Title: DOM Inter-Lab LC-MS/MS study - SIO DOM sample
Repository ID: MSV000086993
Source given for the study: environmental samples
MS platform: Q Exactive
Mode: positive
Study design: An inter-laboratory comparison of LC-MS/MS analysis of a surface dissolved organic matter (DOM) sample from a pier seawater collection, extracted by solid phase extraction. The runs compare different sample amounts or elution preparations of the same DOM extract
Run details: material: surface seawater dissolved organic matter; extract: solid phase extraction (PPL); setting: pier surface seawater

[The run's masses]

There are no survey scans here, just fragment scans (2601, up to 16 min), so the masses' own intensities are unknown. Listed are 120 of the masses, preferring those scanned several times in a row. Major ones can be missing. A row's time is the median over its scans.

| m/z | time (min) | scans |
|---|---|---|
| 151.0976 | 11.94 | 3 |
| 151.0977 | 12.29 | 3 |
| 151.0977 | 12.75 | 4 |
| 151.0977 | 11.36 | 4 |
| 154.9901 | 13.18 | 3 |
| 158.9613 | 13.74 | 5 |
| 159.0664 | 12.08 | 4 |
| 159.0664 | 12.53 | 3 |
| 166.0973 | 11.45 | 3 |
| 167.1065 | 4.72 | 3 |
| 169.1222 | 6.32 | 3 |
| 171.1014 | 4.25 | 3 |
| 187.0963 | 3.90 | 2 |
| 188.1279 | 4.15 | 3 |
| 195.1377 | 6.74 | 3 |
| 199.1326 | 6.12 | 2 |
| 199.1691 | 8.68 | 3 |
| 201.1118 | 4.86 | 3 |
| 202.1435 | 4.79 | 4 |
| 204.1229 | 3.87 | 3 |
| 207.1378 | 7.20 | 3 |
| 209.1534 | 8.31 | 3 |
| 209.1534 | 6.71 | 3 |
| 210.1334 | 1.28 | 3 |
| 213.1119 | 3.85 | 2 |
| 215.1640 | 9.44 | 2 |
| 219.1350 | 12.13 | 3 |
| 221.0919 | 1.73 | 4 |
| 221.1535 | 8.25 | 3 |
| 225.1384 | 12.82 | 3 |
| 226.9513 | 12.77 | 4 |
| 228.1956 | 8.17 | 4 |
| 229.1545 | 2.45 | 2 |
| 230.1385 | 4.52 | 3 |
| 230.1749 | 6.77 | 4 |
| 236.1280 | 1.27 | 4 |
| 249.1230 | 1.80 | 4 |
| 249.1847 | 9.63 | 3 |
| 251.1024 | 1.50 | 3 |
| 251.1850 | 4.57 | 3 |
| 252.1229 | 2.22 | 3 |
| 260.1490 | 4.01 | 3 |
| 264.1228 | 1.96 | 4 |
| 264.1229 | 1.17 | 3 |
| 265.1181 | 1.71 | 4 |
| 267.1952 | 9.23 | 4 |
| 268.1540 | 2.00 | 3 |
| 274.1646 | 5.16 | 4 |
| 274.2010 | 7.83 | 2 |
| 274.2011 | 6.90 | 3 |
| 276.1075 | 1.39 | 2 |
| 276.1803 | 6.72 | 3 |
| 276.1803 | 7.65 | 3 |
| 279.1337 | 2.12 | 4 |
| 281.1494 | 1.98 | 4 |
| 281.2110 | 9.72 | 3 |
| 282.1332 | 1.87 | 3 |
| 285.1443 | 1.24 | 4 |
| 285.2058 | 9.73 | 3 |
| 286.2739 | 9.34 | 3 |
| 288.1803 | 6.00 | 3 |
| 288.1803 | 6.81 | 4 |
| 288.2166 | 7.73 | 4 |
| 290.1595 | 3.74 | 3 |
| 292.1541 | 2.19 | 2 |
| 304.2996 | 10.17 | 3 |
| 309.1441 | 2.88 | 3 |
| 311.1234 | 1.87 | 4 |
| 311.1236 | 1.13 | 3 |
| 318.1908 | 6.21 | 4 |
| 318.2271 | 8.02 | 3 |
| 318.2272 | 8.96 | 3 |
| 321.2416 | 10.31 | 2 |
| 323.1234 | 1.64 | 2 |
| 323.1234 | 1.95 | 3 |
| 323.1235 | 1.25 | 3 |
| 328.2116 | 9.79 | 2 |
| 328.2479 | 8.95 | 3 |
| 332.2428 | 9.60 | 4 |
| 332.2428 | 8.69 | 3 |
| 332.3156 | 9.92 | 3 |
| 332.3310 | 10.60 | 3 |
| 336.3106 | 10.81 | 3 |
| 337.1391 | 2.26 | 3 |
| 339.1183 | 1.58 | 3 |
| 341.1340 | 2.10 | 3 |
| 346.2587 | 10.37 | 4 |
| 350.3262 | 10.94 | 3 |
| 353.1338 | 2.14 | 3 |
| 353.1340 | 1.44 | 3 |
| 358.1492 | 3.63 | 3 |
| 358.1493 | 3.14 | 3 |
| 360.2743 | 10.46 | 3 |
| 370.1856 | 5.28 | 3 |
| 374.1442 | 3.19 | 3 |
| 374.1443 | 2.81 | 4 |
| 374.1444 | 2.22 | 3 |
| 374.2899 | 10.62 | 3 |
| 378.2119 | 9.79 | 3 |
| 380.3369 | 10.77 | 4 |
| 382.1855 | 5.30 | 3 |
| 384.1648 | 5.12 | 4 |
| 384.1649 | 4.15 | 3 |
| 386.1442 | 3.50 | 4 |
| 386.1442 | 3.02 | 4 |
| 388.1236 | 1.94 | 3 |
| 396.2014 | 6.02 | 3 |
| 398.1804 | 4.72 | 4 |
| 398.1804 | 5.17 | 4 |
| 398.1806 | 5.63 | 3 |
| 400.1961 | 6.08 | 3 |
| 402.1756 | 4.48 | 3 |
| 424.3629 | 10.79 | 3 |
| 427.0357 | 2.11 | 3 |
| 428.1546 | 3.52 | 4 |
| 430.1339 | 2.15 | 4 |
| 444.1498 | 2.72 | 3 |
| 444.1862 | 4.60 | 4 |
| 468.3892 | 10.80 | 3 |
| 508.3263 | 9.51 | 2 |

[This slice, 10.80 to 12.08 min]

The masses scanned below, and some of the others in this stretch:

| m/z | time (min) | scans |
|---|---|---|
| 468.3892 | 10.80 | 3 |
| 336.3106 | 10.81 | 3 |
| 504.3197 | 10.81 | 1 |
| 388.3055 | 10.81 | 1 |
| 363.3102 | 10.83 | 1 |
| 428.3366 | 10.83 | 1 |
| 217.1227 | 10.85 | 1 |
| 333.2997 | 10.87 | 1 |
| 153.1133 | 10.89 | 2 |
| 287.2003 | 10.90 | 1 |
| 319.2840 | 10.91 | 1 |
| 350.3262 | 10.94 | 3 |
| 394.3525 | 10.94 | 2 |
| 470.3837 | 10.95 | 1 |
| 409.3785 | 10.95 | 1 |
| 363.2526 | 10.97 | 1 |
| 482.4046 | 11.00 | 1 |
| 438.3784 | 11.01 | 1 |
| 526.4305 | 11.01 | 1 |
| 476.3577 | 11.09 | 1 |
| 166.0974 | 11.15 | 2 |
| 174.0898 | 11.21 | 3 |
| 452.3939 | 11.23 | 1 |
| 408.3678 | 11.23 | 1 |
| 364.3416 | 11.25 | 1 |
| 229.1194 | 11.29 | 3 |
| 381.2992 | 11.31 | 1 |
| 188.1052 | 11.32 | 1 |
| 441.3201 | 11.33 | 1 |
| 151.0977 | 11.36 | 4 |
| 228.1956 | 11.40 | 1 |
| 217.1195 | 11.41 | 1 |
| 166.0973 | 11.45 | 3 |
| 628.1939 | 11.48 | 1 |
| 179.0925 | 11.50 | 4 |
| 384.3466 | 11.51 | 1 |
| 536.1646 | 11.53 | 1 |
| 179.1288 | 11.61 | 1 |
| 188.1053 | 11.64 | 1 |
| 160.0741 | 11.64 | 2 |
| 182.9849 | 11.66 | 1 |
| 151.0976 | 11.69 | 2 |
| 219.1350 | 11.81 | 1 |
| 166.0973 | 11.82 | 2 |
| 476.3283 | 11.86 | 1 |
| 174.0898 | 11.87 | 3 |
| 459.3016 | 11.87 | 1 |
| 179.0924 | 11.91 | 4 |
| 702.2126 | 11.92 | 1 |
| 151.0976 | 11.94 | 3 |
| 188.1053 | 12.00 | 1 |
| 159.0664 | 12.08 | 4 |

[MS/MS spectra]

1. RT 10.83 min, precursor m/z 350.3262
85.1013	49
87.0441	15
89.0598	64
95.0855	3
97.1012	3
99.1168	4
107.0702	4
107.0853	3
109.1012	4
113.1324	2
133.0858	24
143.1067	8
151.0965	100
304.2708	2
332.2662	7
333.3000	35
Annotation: Mass differences fit NH3 to 333.3000. Fragments: 333.3000 C19H41O4+, 151.0965 C6H15O4+, 87.0441 C4H7O2+, 85.1013 C6H13+. [M+NH4]+ of C19H40O4; a weak lead is 2-[2-(2-tridecoxyethoxy)ethoxy]ethanol, CCCCCCCCCCCCCOCCOCCOCCO or something close to it.

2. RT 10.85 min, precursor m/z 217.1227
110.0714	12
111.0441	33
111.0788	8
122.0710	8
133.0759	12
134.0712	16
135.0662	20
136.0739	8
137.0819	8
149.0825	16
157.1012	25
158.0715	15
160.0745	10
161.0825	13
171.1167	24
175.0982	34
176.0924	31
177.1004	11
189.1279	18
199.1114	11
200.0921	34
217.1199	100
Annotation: Mass differences fit H2O to 199.1114, CO to 189.1279, CH2O2 to 171.1167, C2H4O2 to 157.1012. Small ions: 171.1167 C13H15+, 158.0715 C9H8N3+, 157.1012 C12H13+, 111.0441 C6H7O2+, 110.0714 C5H8N3+. Possible markers: 110.0714 (histidine immonium).

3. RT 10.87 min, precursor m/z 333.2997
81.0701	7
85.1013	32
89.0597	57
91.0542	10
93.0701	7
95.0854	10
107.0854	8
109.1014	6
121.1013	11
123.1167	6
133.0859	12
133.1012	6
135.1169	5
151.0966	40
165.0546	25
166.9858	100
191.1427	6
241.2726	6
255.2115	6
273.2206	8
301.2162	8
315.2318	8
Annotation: Appears at about the same time as scan 1, and the two masses fit one molecule, C19H40O4, as [M+NH4]+ there and [M+H]+ here. That would make the ion C19H41O4+.

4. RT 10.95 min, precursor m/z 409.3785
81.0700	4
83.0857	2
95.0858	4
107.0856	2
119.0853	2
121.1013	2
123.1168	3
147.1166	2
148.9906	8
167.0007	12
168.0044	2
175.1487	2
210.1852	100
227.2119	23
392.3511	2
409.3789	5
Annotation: Peaks explained: 227.2119 C13H27N2O+, 210.1852 C13H24NO+, 95.0858 C7H11+. Best ion formula, uncertain: C25H49N2O2+.

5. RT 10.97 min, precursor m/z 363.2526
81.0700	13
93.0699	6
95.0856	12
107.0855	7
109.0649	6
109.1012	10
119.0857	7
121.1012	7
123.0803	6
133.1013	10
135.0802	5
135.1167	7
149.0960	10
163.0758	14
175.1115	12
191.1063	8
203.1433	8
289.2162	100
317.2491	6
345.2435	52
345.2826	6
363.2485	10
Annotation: Mass differences fit H2O to 345.2435. C22H35O4+; most likely C22H34O4 as [M+H]+. No structure assigned.

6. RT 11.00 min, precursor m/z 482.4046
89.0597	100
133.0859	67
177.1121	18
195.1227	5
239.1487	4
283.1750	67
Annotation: Peaks explained: 283.1750 C12H27O7+, 239.1487 C10H23O6+, 195.1227 C8H19O5+. C25H56NO7+; most likely C25H52O7 as [M+NH4]+. No structure assigned.
Structure candidates for C25H52O7 [M+NH4]+, most likely first:
  CCCCCCCCCCCCCOCCOCCOCCOCCOCCOCCO (27%)
  CCCCCCCCCCCC(C)OCCOCCOCCOCCOCCOCCO (in silico) (8%)
  none of these (65%)

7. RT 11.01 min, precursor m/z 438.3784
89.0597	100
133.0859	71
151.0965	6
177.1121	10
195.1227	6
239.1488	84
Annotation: Fragments: 239.1488 C10H23O6+, 195.1227 C8H19O5+, 151.0965 C6H15O4+. C23H52NO6+; most likely C23H48O6 as [M+NH4]+. No structure assigned.
Structure candidates for C23H48O6 [M+NH4]+, most likely first:
  2-[2-[2-[2-(2-tridecoxyethoxy)ethoxy]ethoxy]ethoxy]ethanol, CCCCCCCCCCCCCOCCOCCOCCOCCOCCO (20%)
  CCCCCCCCCCCC(C)OCCOCCOCCOCCOCCO (in silico) (11%)
  none of these (69%)

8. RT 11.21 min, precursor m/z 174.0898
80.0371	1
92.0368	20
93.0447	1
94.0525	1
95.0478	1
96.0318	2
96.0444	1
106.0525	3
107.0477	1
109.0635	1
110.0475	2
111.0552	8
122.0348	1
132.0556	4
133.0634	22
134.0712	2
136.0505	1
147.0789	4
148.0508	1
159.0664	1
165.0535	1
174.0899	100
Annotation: Mass differences fit HCN to 147.0789. Small ions: 159.0664 C8H7N4+, 134.0712 C7H8N3+, 132.0556 C7H6N3+.

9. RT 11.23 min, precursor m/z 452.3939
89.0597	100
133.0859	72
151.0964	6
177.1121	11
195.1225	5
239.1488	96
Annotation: Fragments: 239.1488 C10H23O6+, 195.1225 C8H19O5+, 151.0964 C6H15O4+. Likely CCCCCCCCCCCCCCOCCOCCOCCOCCOCCO or a close isomer (C24H50O6, [M+NH4]+). Likely class: Organooxygen compounds.

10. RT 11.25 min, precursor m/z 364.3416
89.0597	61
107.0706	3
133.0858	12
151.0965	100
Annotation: [M+NH4]+ of C20H42O4; a weak lead is 2-[2-(2-tetradecoxyethoxy)ethoxy]ethanol, CCCCCCCCCCCCCCOCCOCCOCCO or something close to it. Likely class: Organooxygen compounds.

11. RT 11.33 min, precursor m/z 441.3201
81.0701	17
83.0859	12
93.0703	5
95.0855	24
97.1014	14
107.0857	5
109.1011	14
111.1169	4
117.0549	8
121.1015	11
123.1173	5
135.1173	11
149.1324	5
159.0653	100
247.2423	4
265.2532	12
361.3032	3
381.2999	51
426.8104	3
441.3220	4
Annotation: Mass differences fit C2H4O2 to 381.2999. Assigned ions: 381.2999 C23H41O4+, 159.0653 C7H11O4+. C25H45O6+; most likely C25H44O6 as [M+H]+. No structure assigned.

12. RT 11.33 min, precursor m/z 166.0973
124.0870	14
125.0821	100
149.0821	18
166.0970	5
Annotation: Mass differences fit C2H2O to 124.0870. Best ion formula, uncertain: C8H12N3O+. A better scan would help confirm this.

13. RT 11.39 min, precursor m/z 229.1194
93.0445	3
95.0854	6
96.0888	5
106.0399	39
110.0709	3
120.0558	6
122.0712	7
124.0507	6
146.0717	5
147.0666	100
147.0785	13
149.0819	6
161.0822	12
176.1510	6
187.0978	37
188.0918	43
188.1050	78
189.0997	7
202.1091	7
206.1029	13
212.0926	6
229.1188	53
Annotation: Fragments: 187.0978 C10H11N4+, 161.0822 C8H9N4+, 147.0666 C7H7N4+, 106.0399 C5H4N3+. Best ion formula, uncertain: C11H13N6+.

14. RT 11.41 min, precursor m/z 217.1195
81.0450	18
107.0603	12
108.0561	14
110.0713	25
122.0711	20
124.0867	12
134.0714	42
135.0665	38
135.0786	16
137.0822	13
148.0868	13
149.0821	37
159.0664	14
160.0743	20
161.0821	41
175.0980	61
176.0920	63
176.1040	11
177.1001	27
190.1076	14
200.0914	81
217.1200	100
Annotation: Mass differences fit HCN to 190.1076. Assigned product ions: 175.0980 C9H11N4+, 134.0714 C7H8N3+. Best ion formula, uncertain: C10H13N6+.

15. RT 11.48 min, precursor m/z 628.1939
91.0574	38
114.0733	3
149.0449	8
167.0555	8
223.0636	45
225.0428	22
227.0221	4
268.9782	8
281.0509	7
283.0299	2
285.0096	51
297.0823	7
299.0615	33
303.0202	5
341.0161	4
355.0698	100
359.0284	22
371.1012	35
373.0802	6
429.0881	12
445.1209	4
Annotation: Reads as siloxane background ion.

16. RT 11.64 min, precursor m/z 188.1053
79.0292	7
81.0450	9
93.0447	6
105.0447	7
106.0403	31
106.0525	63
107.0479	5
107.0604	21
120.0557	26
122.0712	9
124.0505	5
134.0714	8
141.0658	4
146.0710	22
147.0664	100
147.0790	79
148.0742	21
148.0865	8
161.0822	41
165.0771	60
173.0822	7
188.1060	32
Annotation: Small ions: 161.0822 C8H9N4+, 147.0664 C7H7N4+, 146.0710 C8H8N3+, 122.0712 C6H8N3+, 120.0557 C6H6N3+.

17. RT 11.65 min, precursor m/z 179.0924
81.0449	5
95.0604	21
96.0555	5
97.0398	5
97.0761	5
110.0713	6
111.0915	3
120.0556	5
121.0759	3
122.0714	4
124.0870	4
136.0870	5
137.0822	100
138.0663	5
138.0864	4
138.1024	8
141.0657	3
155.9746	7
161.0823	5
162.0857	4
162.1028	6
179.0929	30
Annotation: Mass differences fit C2H2O to 137.0822. Assigned ions: 137.0822 C6H9N4+, 136.0870 C7H10N3+, 110.0713 C5H8N3+, 95.0604 C5H7N2+. C8H11N4O+; most likely C8H10N4O as [M+H]+. No structure assigned.
Structure candidates for C8H10N4O [M+H]+, most likely first:
  CC(=O)Nc1c(C#N)c(C)nn1C (in silico) (11%)
  none of these (89%)

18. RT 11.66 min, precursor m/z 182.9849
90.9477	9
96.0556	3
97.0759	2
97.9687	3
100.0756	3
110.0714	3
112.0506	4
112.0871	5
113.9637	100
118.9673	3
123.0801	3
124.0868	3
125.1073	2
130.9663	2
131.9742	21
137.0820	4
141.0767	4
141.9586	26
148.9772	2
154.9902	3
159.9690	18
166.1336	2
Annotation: Reads as inorganic or metal-containing ion. A better scan would help confirm this.

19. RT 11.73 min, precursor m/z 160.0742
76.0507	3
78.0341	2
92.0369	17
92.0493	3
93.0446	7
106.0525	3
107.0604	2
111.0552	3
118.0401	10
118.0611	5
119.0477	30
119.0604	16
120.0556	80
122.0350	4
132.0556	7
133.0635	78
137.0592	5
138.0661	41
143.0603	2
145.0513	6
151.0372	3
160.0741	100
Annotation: Mass differences fit HCN to 133.0635. Small ions: 132.0556 C7H6N3+, 120.0556 C6H6N3+, 119.0604 C7H7N2+, 118.0401 C6H4N3+, 93.0446 C5H5N2+.

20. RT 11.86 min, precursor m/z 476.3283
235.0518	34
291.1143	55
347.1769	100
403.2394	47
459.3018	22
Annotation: Mass differences fit NH3 to 459.3018. Fragment formulas: 403.2394 C24H36O3P+, 347.1769 C20H28O3P+, 291.1143 C16H20O3P+, 235.0518 C12H12O3P+. [M+NH4]+ of C28H43O3P; best candidate, uncertain: bis(2,4-ditert-butylphenyl) hydrogen phosphite, CC(C)(C)c1ccc(OP(O)Oc2ccc(C(C)(C)C)cc2C(C)(C)C)c(C(C)(C)C)c1. Likely class: Benzene and substituted derivatives.
Structure candidates for C28H43O3P [M+NH4]+, most likely first:
  bis(2,4-ditert-butylphenyl) hydrogen phosphite, CC(C)(C)c1ccc(OP(O)Oc2ccc(C(C)(C)C)cc2C(C)(C)C)c(C(C)(C)C)c1 (57%)
  none of these (43%)

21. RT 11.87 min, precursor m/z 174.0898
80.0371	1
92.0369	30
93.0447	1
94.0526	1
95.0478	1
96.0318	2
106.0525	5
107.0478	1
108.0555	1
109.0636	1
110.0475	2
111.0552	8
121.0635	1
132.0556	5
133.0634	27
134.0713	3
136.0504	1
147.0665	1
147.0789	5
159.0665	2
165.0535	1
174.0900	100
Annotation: Mass differences fit HCN to 147.0789. Small ions: 159.0665 C8H7N4+, 134.0713 C7H8N3+, 132.0556 C7H6N3+.

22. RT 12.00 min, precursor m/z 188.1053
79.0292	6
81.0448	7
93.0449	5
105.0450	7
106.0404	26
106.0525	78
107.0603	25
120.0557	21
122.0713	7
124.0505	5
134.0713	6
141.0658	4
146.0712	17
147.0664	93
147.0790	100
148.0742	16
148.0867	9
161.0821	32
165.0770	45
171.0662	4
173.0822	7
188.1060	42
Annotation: Small ions: 161.0821 C8H9N4+, 148.0867 C8H10N3+, 147.0664 C7H7N4+, 146.0712 C8H8N3+, 120.0557 C6H6N3+.

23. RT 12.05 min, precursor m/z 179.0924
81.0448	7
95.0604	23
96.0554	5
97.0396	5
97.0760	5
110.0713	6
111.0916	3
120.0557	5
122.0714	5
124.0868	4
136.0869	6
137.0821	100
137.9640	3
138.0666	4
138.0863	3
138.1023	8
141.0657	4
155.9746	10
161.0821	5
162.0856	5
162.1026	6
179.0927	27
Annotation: Mass differences fit C2H2O to 137.0821. C8H11N4O+; most likely C8H10N4O as [M+H]+. No structure assigned.
Structure candidates for C8H10N4O [M+H]+, most likely first:
  N-[(Z)-1-pyrazin-2-ylethylideneamino]acetamide, CC(=O)NN=C(C)c1cnccn1 (10%)
  none of these (90%)

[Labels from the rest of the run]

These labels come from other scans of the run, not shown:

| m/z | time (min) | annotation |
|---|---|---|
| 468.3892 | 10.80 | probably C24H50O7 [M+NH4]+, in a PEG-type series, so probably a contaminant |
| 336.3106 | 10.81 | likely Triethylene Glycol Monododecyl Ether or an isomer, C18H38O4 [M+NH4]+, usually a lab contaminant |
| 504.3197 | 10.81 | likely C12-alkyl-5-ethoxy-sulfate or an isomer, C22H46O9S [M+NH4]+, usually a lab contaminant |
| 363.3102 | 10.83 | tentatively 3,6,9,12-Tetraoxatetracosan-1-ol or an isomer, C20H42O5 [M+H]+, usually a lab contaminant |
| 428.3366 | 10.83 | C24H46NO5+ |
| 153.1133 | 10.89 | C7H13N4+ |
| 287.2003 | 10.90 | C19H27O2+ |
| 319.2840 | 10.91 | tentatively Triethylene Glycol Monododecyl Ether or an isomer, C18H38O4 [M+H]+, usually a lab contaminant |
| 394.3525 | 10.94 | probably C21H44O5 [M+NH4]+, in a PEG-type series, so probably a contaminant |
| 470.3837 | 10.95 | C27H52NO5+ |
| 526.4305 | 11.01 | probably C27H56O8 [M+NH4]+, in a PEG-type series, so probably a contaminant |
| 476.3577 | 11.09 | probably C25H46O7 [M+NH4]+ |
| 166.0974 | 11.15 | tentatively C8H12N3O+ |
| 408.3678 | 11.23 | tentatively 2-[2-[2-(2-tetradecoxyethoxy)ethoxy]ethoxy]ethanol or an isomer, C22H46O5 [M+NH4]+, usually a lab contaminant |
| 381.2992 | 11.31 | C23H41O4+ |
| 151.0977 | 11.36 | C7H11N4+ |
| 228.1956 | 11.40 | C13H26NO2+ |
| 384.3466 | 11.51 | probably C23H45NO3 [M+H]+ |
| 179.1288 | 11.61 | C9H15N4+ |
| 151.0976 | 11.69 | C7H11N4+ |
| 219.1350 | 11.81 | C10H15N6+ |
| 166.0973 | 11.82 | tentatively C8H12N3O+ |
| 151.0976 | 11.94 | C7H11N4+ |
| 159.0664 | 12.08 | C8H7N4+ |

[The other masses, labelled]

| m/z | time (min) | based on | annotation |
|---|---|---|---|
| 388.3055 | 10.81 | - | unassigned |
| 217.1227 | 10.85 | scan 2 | unassigned |
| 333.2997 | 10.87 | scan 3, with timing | probably [M+H]+ of the molecule that gives 350.3262 (tentatively 2-[2-(2-tridecoxyethoxy)ethoxy]ethanol or an isomer), usually a lab contaminant |
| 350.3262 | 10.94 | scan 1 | tentatively 2-[2-(2-tridecoxyethoxy)ethoxy]ethanol or an isomer, C19H40O4 [M+NH4]+, usually a lab contaminant |
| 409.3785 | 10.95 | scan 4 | tentatively C25H49N2O2+ |
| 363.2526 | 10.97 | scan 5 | probably C22H34O4 [M+H]+ |
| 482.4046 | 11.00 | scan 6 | probably C25H52O7 [M+NH4]+, in a PEG-type series, so probably a contaminant |
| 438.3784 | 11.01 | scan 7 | probably C23H48O6 [M+NH4]+, in a PEG-type series, so probably a contaminant |
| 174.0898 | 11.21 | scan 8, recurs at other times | unassigned (perhaps background, or a peak's tail) |
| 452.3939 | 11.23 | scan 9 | likely CCCCCCCCCCCCCCOCCOCCOCCOCCOCCO or an isomer, C24H50O6 [M+NH4]+, usually a lab contaminant |
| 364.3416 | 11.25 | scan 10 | tentatively 2-[2-(2-tetradecoxyethoxy)ethoxy]ethanol or an isomer, C20H42O4 [M+NH4]+, usually a lab contaminant |
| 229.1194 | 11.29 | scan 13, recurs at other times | tentatively C11H13N6+ (perhaps background, or a peak's tail) |
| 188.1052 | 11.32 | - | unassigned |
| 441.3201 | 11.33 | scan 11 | probably C25H44O6 [M+H]+ |
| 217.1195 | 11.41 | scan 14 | tentatively C10H13N6+ |
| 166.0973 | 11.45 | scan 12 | tentatively C8H12N3O+ |
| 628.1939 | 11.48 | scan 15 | probably a siloxane background ion |
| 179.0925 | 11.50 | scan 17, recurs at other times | probably C8H10N4O [M+H]+ (perhaps background, or a peak's tail) |
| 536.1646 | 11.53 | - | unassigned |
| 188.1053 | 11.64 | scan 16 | unassigned |
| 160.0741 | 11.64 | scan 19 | unassigned |
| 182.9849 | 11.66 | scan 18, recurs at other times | probably an inorganic or metal-containing ion (perhaps background, or a peak's tail) |
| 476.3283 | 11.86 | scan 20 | tentatively bis(2,4-ditert-butylphenyl) hydrogen phosphite, C28H43O3P [M+NH4]+, usually a lab contaminant |
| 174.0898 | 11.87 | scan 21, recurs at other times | unassigned (perhaps background, or a peak's tail) |
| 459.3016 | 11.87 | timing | probably [M+H]+ of the molecule that gives 476.3283 (C28H43O3P), usually a lab contaminant |
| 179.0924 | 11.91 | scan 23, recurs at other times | probably C8H10N4O [M+H]+ (perhaps background, or a peak's tail) |
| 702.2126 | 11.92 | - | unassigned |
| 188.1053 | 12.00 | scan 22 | unassigned |

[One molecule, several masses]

- At 10.94 min, 2 masses probably come from one molecule, tentatively 2-[2-(2-tridecoxyethoxy)ethoxy]ethanol or an isomer (C19H40O4), usually a lab contaminant: 350.3262 [M+NH4]+ and 333.2997 [M+H]+.
- At 11.86 min, 2 masses probably come from one molecule, tentatively bis(2,4-ditert-butylphenyl) hydrogen phosphite (C28H43O3P), usually a lab contaminant: 476.3283 [M+NH4]+ and 459.3016 [M+H]+.